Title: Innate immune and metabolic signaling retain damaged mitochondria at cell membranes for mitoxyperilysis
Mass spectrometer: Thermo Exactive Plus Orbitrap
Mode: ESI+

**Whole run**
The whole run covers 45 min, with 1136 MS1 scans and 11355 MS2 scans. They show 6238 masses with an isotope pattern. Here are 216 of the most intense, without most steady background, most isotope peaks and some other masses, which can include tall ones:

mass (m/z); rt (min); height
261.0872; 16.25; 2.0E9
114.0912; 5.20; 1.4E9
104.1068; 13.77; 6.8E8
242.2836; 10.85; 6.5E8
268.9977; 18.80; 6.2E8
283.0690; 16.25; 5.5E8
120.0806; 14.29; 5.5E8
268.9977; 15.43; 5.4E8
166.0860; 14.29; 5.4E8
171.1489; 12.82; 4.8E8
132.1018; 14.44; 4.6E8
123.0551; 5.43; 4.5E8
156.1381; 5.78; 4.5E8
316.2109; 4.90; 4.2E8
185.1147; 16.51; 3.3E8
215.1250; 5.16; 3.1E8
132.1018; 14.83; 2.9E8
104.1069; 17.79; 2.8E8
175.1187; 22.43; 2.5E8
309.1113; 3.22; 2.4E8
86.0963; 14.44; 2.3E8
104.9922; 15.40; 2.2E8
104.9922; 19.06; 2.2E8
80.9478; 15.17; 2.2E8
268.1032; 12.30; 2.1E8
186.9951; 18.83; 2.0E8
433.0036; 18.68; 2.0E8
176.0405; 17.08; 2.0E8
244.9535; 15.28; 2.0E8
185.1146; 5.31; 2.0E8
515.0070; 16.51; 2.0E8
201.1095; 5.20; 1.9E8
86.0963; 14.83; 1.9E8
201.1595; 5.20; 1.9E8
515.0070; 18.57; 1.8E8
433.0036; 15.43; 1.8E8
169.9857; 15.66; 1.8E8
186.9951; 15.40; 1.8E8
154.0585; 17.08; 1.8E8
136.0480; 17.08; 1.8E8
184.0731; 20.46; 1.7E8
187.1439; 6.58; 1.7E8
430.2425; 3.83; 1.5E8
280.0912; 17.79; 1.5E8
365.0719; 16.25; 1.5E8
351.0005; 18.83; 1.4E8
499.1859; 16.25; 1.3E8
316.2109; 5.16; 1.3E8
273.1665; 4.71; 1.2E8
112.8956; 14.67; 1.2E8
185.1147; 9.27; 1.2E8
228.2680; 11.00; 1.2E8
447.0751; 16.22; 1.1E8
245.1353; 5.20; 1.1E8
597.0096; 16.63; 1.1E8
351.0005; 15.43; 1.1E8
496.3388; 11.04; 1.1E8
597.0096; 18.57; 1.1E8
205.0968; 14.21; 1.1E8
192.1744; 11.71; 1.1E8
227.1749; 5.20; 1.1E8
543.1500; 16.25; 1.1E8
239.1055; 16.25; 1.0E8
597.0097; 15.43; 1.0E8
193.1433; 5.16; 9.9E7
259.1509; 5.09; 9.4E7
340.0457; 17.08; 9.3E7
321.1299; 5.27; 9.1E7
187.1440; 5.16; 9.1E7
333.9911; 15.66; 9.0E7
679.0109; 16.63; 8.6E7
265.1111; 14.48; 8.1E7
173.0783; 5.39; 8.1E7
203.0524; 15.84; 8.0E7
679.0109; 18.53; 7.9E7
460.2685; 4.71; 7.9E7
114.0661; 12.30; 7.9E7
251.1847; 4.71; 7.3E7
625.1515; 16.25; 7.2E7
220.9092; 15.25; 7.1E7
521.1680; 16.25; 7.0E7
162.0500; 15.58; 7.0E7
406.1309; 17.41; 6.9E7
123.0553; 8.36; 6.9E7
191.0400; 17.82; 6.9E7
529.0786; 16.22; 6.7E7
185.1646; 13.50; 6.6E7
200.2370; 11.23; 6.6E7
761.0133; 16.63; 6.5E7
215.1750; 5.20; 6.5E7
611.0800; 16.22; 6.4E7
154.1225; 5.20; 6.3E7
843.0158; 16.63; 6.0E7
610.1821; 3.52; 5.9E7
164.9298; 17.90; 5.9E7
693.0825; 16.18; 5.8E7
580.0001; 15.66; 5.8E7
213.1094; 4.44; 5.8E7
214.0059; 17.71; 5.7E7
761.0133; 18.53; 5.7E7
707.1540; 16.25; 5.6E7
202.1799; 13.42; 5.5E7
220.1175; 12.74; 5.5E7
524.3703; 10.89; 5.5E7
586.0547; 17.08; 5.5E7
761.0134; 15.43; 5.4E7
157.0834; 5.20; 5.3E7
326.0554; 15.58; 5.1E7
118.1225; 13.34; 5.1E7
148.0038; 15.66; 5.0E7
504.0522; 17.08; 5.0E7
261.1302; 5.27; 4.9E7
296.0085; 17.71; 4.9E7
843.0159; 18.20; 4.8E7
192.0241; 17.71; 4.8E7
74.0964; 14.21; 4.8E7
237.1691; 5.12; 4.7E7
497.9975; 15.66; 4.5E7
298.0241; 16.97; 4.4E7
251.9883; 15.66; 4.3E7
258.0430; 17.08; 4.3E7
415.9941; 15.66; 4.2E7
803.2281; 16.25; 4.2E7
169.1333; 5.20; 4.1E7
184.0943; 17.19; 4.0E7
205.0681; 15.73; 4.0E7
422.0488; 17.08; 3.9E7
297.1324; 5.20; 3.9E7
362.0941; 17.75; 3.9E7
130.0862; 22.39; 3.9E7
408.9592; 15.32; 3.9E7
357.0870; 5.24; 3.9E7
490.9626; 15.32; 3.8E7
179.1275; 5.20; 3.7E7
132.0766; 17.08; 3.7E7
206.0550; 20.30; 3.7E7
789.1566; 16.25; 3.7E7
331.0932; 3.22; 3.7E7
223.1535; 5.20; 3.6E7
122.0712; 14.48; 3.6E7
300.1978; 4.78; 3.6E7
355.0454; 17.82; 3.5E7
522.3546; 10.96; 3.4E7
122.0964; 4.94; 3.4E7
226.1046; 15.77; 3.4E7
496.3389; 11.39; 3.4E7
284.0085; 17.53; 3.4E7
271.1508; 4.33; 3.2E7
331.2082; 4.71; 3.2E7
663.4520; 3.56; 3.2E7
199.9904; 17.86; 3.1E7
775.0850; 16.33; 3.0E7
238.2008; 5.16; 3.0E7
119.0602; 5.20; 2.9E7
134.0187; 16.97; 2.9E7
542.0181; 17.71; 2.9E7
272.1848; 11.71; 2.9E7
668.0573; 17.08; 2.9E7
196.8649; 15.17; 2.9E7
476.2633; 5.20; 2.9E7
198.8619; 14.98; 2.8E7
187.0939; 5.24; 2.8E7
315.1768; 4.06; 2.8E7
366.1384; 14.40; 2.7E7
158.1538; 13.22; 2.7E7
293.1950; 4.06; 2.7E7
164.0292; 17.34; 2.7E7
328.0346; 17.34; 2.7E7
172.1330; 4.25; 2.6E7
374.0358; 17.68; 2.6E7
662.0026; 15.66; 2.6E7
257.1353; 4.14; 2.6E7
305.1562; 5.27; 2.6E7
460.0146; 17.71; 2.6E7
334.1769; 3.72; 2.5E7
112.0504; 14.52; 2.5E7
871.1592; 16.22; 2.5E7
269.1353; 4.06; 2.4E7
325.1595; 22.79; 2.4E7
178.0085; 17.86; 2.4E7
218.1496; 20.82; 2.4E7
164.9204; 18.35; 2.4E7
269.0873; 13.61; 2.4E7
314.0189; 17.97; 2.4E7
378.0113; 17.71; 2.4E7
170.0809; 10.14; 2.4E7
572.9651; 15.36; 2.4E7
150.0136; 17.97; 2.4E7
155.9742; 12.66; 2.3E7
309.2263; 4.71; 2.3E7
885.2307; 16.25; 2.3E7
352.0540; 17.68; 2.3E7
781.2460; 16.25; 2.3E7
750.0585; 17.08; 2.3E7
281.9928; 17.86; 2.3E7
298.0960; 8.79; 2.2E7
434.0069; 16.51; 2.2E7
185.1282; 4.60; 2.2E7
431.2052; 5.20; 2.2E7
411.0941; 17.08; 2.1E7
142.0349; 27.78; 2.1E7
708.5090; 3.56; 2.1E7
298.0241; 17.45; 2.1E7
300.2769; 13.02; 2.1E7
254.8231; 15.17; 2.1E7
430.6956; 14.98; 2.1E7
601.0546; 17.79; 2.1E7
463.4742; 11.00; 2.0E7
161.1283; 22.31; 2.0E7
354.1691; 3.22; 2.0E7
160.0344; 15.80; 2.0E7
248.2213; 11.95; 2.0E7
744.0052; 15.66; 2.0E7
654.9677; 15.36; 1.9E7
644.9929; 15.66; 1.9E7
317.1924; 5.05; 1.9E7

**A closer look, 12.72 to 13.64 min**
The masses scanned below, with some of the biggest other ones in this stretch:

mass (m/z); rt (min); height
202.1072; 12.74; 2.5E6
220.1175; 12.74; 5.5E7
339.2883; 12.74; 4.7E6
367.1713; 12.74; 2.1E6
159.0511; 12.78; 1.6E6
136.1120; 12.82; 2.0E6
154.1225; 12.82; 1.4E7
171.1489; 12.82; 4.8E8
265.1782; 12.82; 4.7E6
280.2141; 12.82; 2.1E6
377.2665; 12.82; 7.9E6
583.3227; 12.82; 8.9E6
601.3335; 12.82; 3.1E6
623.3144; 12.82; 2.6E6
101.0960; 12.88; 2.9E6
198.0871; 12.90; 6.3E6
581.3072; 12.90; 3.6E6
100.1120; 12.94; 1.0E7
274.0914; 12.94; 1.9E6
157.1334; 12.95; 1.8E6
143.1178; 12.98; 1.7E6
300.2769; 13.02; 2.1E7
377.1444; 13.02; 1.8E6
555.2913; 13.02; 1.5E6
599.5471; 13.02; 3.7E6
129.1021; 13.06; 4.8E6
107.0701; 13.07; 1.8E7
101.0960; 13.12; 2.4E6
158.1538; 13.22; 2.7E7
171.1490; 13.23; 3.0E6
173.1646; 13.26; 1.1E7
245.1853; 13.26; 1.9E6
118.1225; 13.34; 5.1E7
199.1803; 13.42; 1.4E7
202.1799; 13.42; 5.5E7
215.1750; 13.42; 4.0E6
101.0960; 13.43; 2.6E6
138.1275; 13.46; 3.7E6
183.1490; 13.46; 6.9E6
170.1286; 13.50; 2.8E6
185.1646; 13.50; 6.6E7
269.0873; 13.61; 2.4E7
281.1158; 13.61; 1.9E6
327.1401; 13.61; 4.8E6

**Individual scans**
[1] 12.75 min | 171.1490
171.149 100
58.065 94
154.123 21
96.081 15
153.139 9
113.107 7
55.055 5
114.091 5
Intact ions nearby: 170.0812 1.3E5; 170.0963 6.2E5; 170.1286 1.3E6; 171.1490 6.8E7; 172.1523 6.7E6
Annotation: Ion formula C9H19N2O+; adduct and structure open.
Fragment ions:
- m/z 171.149 C9H19N2O+ (precursor)
- m/z 154.123 C9H16NO+ (loss of NH3)
- m/z 153.139 C9H17N2+ (loss of H2O)
- m/z 114.091 C6H12NO+ (loss of C3H7N)
- m/z 113.107 C6H13N2+ (loss of C3H6O)
- m/z 96.081 C6H10N+ (loss of C3H9NO)
- m/z 58.065 C3H8N+ (loss of C6H11NO)
- m/z 55.055 C4H7+ (loss of C5H12N2O)

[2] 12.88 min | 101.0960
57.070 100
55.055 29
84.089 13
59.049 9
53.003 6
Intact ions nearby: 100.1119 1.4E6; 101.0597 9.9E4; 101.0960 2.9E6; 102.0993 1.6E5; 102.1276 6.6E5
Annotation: Ion C6H13O+, likely [M+H]+ of C6H12O; structure open. Likely class: Organooxygen compounds.
Possible structures (probability):
- n-Butyl vinyl ether, C=COCCCC as [M+H]+ 0.09
- 2-Butoxyethanol, CCCCOCCO as [M+H-H2O]+ 0.04
- 1-ethenoxy-2-methylpropane, C=COCC(C)C as [M+H]+ 0.04
- 3-methylpentanal, CCC(C)CC=O as [M+H]+ 0.03
- 3,3-Dimethylbutyraldehyde, CC(C)(C)CC=O as [M+H]+ 0.03
- other 0.77
Fragment ions:
- m/z 59.049 C3H7O+ (loss of C3H6)
- m/z 57.070 C4H9+ (loss of C2H4O)
- m/z 55.055 C4H7+ (loss of C2H6O)

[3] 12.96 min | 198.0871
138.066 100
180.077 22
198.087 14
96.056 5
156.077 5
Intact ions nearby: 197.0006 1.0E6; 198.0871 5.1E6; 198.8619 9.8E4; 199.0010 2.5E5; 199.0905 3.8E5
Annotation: Ion C8H12N3O3+, likely [M+H]+ of C8H11N3O3; structure open.
Possible structures for C8H11N3O3 [M+H]+ (probability):
- 3-(2-acetamido-1H-imidazol-5-yl)propanoic acid, CC(=O)Nc1ncc(CCC(=O)O)[nH]1 0.49
- other 0.51
Fragment ions:
- m/z 198.087 C8H12N3O3+ (precursor)
- m/z 180.077 C8H10N3O2+ (loss of H2O)
- m/z 156.077 C6H10N3O2+ (loss of C2H2O)
- m/z 138.066 C6H8N3O+ (loss of C2H4O2)
- m/z 96.056 C4H6N3+ (loss of C4H6O3)

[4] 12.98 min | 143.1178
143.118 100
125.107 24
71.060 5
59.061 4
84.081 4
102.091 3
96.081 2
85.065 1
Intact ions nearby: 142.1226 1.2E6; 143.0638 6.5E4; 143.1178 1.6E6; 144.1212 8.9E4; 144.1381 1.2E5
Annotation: Ion formula C7H15N2O+; adduct and structure open.
Fragment ions:
- m/z 143.118 C7H15N2O+ (precursor)
- m/z 125.107 C7H13N2+ (loss of H2O)
- m/z 102.091 C5H12NO+ (loss of C2H3N)
- m/z 96.081 C6H10N+ (loss of CH5NO)
- m/z 85.065 C5H9O+ (loss of C2H6N2)
- m/z 84.081 C5H10N+ (loss of C2H5NO)
- m/z 71.060 C3H7N2+ (loss of C4H8O)
- m/z 59.061 C2H7N2+ (loss of C5H8O)

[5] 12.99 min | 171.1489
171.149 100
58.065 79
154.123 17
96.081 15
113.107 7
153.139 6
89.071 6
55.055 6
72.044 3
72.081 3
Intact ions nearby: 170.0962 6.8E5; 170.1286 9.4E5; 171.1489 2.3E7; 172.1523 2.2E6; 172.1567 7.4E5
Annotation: Ion formula C9H19N2O+; adduct and structure open.
Fragment ions:
- m/z 171.149 C9H19N2O+ (precursor)
- m/z 154.123 C9H16NO+ (loss of NH3)
- m/z 153.139 C9H17N2+ (loss of H2O)
- m/z 113.107 C6H13N2+ (loss of C3H6O)
- m/z 96.081 C6H10N+ (loss of C3H9NO)
- m/z 89.071 C3H9N2O+ (loss of C6H10)
- m/z 72.081 C4H10N+ (loss of C5H9NO)
- m/z 72.044 C3H6NO+ (loss of C6H13N)
- m/z 58.065 C3H8N+ (loss of C6H11NO)
- m/z 55.055 C4H7+ (loss of C5H12N2O)

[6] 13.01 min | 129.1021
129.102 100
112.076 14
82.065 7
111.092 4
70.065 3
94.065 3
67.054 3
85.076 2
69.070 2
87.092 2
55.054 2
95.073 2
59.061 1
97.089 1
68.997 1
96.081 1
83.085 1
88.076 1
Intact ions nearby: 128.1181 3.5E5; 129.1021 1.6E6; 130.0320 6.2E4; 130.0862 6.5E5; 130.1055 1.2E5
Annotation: Ion formula C6H13N2O+; adduct and structure open.
Fragment ions:
- m/z 129.102 C6H13N2O+ (precursor)
- m/z 112.076 C6H10NO+ (loss of NH3)
- m/z 111.092 C6H11N2+ (loss of H2O)
- m/z 94.065 C6H8N+ (loss of H2O + NH3)
- m/z 88.076 C4H10NO+ (loss of C2H3N)
- m/z 87.092 C4H11N2+ (loss of C2H2O)
- m/z 85.076 C4H9N2+ (loss of C2H4O)
- m/z 82.065 C5H8N+ (loss of CH5NO)
- m/z 70.065 C4H8N+ (loss of C2H5NO)
- m/z 69.070 C5H9+ (loss of CH4N2O)
- m/z 67.054 C5H7+ (loss of CH6N2O)
- m/z 59.061 C2H7N2+ (loss of C4H6O)
- m/z 55.054 C4H7+ (loss of C2H6N2O)

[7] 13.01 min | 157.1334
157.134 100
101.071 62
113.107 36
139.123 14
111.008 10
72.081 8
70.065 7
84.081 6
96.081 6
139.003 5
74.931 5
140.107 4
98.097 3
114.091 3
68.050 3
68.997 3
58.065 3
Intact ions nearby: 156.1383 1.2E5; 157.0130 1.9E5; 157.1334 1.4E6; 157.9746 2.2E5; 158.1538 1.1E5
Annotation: Ion formula C8H17N2O+; adduct and structure open.
Fragment ions:
- m/z 157.134 C8H17N2O+ (precursor)
- m/z 140.107 C8H14NO+ (loss of NH3)
- m/z 139.123 C8H15N2+ (loss of H2O)
- m/z 114.091 C6H12NO+ (loss of C2H5N)
- m/z 113.107 C6H13N2+ (loss of C2H4O)
- m/z 101.071 C4H9N2O+ (loss of C4H8)
- m/z 98.097 C6H12N+ (loss of C2H5NO)
- m/z 96.081 C6H10N+ (loss of C2H7NO)
- m/z 84.081 C5H10N+ (loss of C3H7NO)
- m/z 72.081 C4H10N+ (loss of C4H7NO)
- m/z 70.065 C4H8N+ (loss of C4H9NO)
- m/z 68.050 C4H6N+ (loss of C4H11NO)
- m/z 58.065 C3H8N+ (loss of C5H9NO)

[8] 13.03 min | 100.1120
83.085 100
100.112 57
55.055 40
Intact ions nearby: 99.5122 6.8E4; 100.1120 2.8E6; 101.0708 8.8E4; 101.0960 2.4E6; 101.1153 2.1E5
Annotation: Ion formula C6H14N+; adduct and structure open. Likely class: Organonitrogen compounds.
Fragment ions:
- m/z 100.112 C6H14N+ (precursor)
- m/z 83.085 C6H11+ (loss of NH3)
- m/z 55.055 C4H7+ (loss of C2H7N)

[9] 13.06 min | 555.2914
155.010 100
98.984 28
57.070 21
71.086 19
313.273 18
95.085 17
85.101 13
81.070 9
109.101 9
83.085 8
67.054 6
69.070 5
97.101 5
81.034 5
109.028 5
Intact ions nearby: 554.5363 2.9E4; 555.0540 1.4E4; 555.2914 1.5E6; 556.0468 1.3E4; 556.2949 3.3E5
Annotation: Probably LPI 16:0, C25H49O12P, as [M+H-H2O]+.
Fragment ions:
- m/z 313.273 C19H37O3+
- m/z 155.010 C3H8O5P+
- m/z 109.101 C8H13+
- m/z 109.028 C6H5O2+
- m/z 98.984 H4O4P+
- m/z 97.101 C7H13+
- m/z 95.085 C7H11+
- m/z 85.101 C6H13+
- m/z 83.085 C6H11+
- m/z 81.070 C6H9+
- m/z 81.034 C5H5O+
- m/z 71.086 C5H11+
- m/z 69.070 C5H9+
- m/z 67.054 C5H7+
- m/z 57.070 C4H9+

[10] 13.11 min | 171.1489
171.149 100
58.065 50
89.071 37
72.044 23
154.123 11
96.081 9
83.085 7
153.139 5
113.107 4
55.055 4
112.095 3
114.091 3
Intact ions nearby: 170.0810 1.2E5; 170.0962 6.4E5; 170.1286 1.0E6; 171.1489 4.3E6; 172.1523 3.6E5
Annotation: Ion C9H19N2O+, likely [M+H]+ of C9H18N2O; structure open.
Possible structures for C9H18N2O [M+H]+ (probability):
- CC1(C)CC(=NO)CC(C)(C)N1 0.10
- other 0.90
Fragment ions:
- m/z 171.149 C9H19N2O+ (precursor)
- m/z 154.123 C9H16NO+ (loss of NH3)
- m/z 153.139 C9H17N2+ (loss of H2O)
- m/z 114.091 C6H12NO+ (loss of C3H7N)
- m/z 113.107 C6H13N2+ (loss of C3H6O)
- m/z 96.081 C6H10N+ (loss of C3H9NO)
- m/z 89.071 C3H9N2O+ (loss of C6H10)
- m/z 83.085 C6H11+ (loss of C3H8N2O)
- m/z 72.044 C3H6NO+ (loss of C6H13N)
- m/z 58.065 C3H8N+ (loss of C6H11NO)
- m/z 55.055 C4H7+ (loss of C5H12N2O)

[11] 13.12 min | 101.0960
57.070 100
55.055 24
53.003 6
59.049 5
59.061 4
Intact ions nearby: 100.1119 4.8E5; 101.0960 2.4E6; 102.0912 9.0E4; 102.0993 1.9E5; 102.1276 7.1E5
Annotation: Ion C6H13O+, likely [M+H]+ of C6H12O; structure open.
Possible structures (probability):
- n-Butyl vinyl ether, C=COCCCC as [M+H]+ 0.09
- 2-Butoxyethanol, CCCCOCCO as [M+H-H2O]+ 0.04
- 1-ethenoxy-2-methylpropane, C=COCC(C)C as [M+H]+ 0.04
- 3-methylpentanal, CCC(C)CC=O as [M+H]+ 0.03
- 3,3-Dimethylbutyraldehyde, CC(C)(C)CC=O as [M+H]+ 0.03
- other 0.77
Fragment ions:
- m/z 59.049 C3H7O+ (loss of C3H6)
- m/z 57.070 C4H9+ (loss of C2H4O)
- m/z 55.055 C4H7+ (loss of C2H6O)

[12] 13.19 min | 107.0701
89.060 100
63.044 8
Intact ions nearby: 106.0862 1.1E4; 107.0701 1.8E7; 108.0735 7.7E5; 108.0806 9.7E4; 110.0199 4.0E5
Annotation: Ion formula C4H11O3+; adduct and structure open.
Fragment ions:
- m/z 89.060 C4H9O2+ (loss of H2O)
- m/z 63.044 C2H7O2+ (loss of C2H4O)

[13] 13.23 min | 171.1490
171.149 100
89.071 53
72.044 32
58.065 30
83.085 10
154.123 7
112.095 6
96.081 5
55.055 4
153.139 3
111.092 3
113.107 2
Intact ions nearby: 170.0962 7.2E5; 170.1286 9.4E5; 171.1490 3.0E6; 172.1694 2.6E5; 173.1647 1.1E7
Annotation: Ion C9H19N2O+, likely [M+H]+ of C9H18N2O; structure open.
Possible structures for C9H18N2O [M+H]+ (probability):
- CC1(C)CC(=NO)CC(C)(C)N1 0.10
- other 0.90
Fragment ions:
- m/z 171.149 C9H19N2O+ (precursor)
- m/z 154.123 C9H16NO+ (loss of NH3)
- m/z 153.139 C9H17N2+ (loss of H2O)
- m/z 113.107 C6H13N2+ (loss of C3H6O)
- m/z 111.092 C6H11N2+ (loss of C3H8O)
- m/z 96.081 C6H10N+ (loss of C3H9NO)
- m/z 89.071 C3H9N2O+ (loss of C6H10)
- m/z 83.085 C6H11+ (loss of C3H8N2O)
- m/z 72.044 C3H6NO+ (loss of C6H13N)
- m/z 58.065 C3H8N+ (loss of C6H11NO)
- m/z 55.055 C4H7+ (loss of C5H12N2O)

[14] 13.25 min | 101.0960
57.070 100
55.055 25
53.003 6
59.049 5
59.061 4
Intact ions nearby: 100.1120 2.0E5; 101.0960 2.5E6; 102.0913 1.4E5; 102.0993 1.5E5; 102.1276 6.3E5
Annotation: Ion C6H13O+, likely [M+H]+ of C6H12O; structure open.
Possible structures (probability):
- n-Butyl vinyl ether, C=COCCCC as [M+H]+ 0.09
- 2-Butoxyethanol, CCCCOCCO as [M+H-H2O]+ 0.04
- 1-ethenoxy-2-methylpropane, C=COCC(C)C as [M+H]+ 0.04
- 3-methylpentanal, CCC(C)CC=O as [M+H]+ 0.03
- 3,3-Dimethylbutyraldehyde, CC(C)(C)CC=O as [M+H]+ 0.03
- other 0.77
Fragment ions:
- m/z 59.049 C3H7O+ (loss of C3H6)
- m/z 57.070 C4H9+ (loss of C2H4O)
- m/z 55.055 C4H7+ (loss of C2H6O)

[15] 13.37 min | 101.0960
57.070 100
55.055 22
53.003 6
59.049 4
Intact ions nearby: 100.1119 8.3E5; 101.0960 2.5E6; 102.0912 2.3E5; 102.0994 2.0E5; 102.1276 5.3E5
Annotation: Ion C6H13O+, likely [M+H]+ of C6H12O; structure open.
Possible structures (probability):
- n-Butyl vinyl ether, C=COCCCC as [M+H]+ 0.09
- 2-Butoxyethanol, CCCCOCCO as [M+H-H2O]+ 0.04
- 1-ethenoxy-2-methylpropane, C=COCC(C)C as [M+H]+ 0.04
- 3-methylpentanal, CCC(C)CC=O as [M+H]+ 0.03
- 3,3-Dimethylbutyraldehyde, CC(C)(C)CC=O as [M+H]+ 0.03
- other 0.77
Fragment ions:
- m/z 59.049 C3H7O+ (loss of C3H6)
- m/z 57.070 C4H9+ (loss of C2H4O)
- m/z 55.055 C4H7+ (loss of C2H6O)

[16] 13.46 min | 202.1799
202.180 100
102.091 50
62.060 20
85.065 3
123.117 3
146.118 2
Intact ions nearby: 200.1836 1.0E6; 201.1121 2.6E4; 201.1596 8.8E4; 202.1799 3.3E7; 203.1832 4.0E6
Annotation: Level 2: 4-Hydroxy-1-(2-hydroxyethyl)-2,2,6,6-tetramethylpiperidine | C11H23NO2 | [M+H]+ | CC1(C)CC(O)CC(C)(C)N1CCO.
Fragment ions:
- m/z 202.180 C11H24NO2+ (precursor)
- m/z 146.118 C7H16NO2+ (loss of C4H8)
- m/z 123.117 C9H15+
- m/z 102.091 C5H12NO+ (loss of C6H12O)
- m/z 85.065 C5H9O+ (loss of C6H15NO)
- m/z 62.060 C2H8NO+ (loss of C9H16O)

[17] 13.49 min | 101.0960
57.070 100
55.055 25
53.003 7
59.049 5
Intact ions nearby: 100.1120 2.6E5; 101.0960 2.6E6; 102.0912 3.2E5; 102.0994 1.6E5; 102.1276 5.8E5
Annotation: Ion C6H13O+, likely [M+H]+ of C6H12O; structure open.
Possible structures (probability):
- n-Butyl vinyl ether, C=COCCCC as [M+H]+ 0.09
- 2-Butoxyethanol, CCCCOCCO as [M+H-H2O]+ 0.04
- 1-ethenoxy-2-methylpropane, C=COCC(C)C as [M+H]+ 0.04
- 3-methylpentanal, CCC(C)CC=O as [M+H]+ 0.03
- 3,3-Dimethylbutyraldehyde, CC(C)(C)CC=O as [M+H]+ 0.03
- other 0.77
Fragment ions:
- m/z 59.049 C3H7O+ (loss of C3H6)
- m/z 57.070 C4H9+ (loss of C2H4O)
- m/z 55.055 C4H7+ (loss of C2H6O)

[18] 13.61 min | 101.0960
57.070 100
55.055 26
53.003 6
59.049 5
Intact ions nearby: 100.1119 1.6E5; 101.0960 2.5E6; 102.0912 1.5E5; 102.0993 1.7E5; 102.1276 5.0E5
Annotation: Ion C6H13O+, likely [M+H]+ of C6H12O; structure open. Likely class: Organooxygen compounds.
Possible structures (probability):
- n-Butyl vinyl ether, C=COCCCC as [M+H]+ 0.09
- 2-Butoxyethanol, CCCCOCCO as [M+H-H2O]+ 0.04
- 1-ethenoxy-2-methylpropane, C=COCC(C)C as [M+H]+ 0.04
- 3-methylpentanal, CCC(C)CC=O as [M+H]+ 0.03
- 3,3-Dimethylbutyraldehyde, CC(C)(C)CC=O as [M+H]+ 0.03
- other 0.77
Fragment ions:
- m/z 59.049 C3H7O+ (loss of C3H6)
- m/z 57.070 C4H9+ (loss of C2H4O)
- m/z 55.055 C4H7+ (loss of C2H6O)

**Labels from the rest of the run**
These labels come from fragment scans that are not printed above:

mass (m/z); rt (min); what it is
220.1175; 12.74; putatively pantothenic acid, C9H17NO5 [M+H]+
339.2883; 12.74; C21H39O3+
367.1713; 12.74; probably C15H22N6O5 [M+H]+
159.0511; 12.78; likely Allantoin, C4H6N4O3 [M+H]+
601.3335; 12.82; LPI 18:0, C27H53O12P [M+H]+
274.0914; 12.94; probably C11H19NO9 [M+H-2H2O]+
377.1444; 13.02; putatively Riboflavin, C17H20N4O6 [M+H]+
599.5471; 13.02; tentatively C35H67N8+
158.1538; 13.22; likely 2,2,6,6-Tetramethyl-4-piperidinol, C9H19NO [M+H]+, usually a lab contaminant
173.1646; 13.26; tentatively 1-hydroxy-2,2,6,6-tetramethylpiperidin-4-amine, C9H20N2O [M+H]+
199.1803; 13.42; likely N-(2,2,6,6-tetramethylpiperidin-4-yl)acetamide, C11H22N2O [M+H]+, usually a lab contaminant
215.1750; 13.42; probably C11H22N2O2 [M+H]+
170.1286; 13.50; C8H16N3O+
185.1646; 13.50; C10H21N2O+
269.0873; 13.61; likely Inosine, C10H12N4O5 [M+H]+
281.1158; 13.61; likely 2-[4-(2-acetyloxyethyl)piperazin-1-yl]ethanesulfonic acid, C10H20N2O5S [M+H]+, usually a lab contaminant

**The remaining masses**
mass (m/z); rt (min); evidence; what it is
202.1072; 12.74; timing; probably [M+H-H2O]+ of the molecule that gives 220.1175 (putatively pantothenic acid)
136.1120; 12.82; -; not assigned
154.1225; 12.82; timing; probably [M+H-NH3]+ of the molecule that gives 171.1489 (C9H18N2O)
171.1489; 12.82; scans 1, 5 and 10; probably C9H18N2O [M+H]+
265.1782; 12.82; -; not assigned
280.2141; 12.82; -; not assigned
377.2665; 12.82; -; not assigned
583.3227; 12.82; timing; probably [M+H-H2O]+ of the molecule that gives 601.3335 (LPI 18:0)
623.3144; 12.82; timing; probably [M+Na]+ of the molecule that gives 601.3335 (LPI 18:0)
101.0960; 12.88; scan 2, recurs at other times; probably C6H12O [M+H]+ (perhaps background, or a peak's tail)
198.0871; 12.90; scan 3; probably C8H11N3O3 [M+H]+
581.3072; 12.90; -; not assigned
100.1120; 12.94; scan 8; C6H14N+
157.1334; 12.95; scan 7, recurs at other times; C8H17N2O+ (perhaps background, or a peak's tail)
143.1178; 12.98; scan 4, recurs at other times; C7H15N2O+ (perhaps background, or a peak's tail)
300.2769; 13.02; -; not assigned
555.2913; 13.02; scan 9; likely LPI 16:0, C25H49O12P [M+H-H2O]+
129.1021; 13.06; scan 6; C6H13N2O+
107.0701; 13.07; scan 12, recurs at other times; C4H11O3+ (perhaps background, or a peak's tail)
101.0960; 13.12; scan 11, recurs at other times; probably C6H12O [M+H]+ (perhaps background, or a peak's tail)
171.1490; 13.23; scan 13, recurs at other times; probably C9H18N2O [M+H]+ (perhaps background, or a peak's tail)
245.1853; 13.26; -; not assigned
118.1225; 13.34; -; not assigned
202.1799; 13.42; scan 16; putatively 4-Hydroxy-1-(2-hydroxyethyl)-2,2,6,6-tetramethylpiperidine, C11H23NO2 [M+H]+, usually a lab contaminant
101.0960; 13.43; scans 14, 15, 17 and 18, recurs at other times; probably C6H12O [M+H]+ (perhaps background, or a peak's tail)
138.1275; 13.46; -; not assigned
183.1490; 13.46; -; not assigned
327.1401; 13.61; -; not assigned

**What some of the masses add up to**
- At 12.74 min, 2 masses probably come from one molecule, putatively pantothenic acid (C9H17NO5): 220.1175 [M+H]+ and 202.1072 [M+H-H2O]+.
- At 12.82 min, 3 masses probably come from one molecule, LPI 18:0 (C27H53O12P): 601.3335 [M+H]+, 623.3144 [M+Na]+ and 583.3227 [M+H-H2O]+.
- At 12.82 min, 2 masses probably come from one molecule, C9H18N2O: 171.1489 [M+H]+ and 154.1225 [M+H-NH3]+.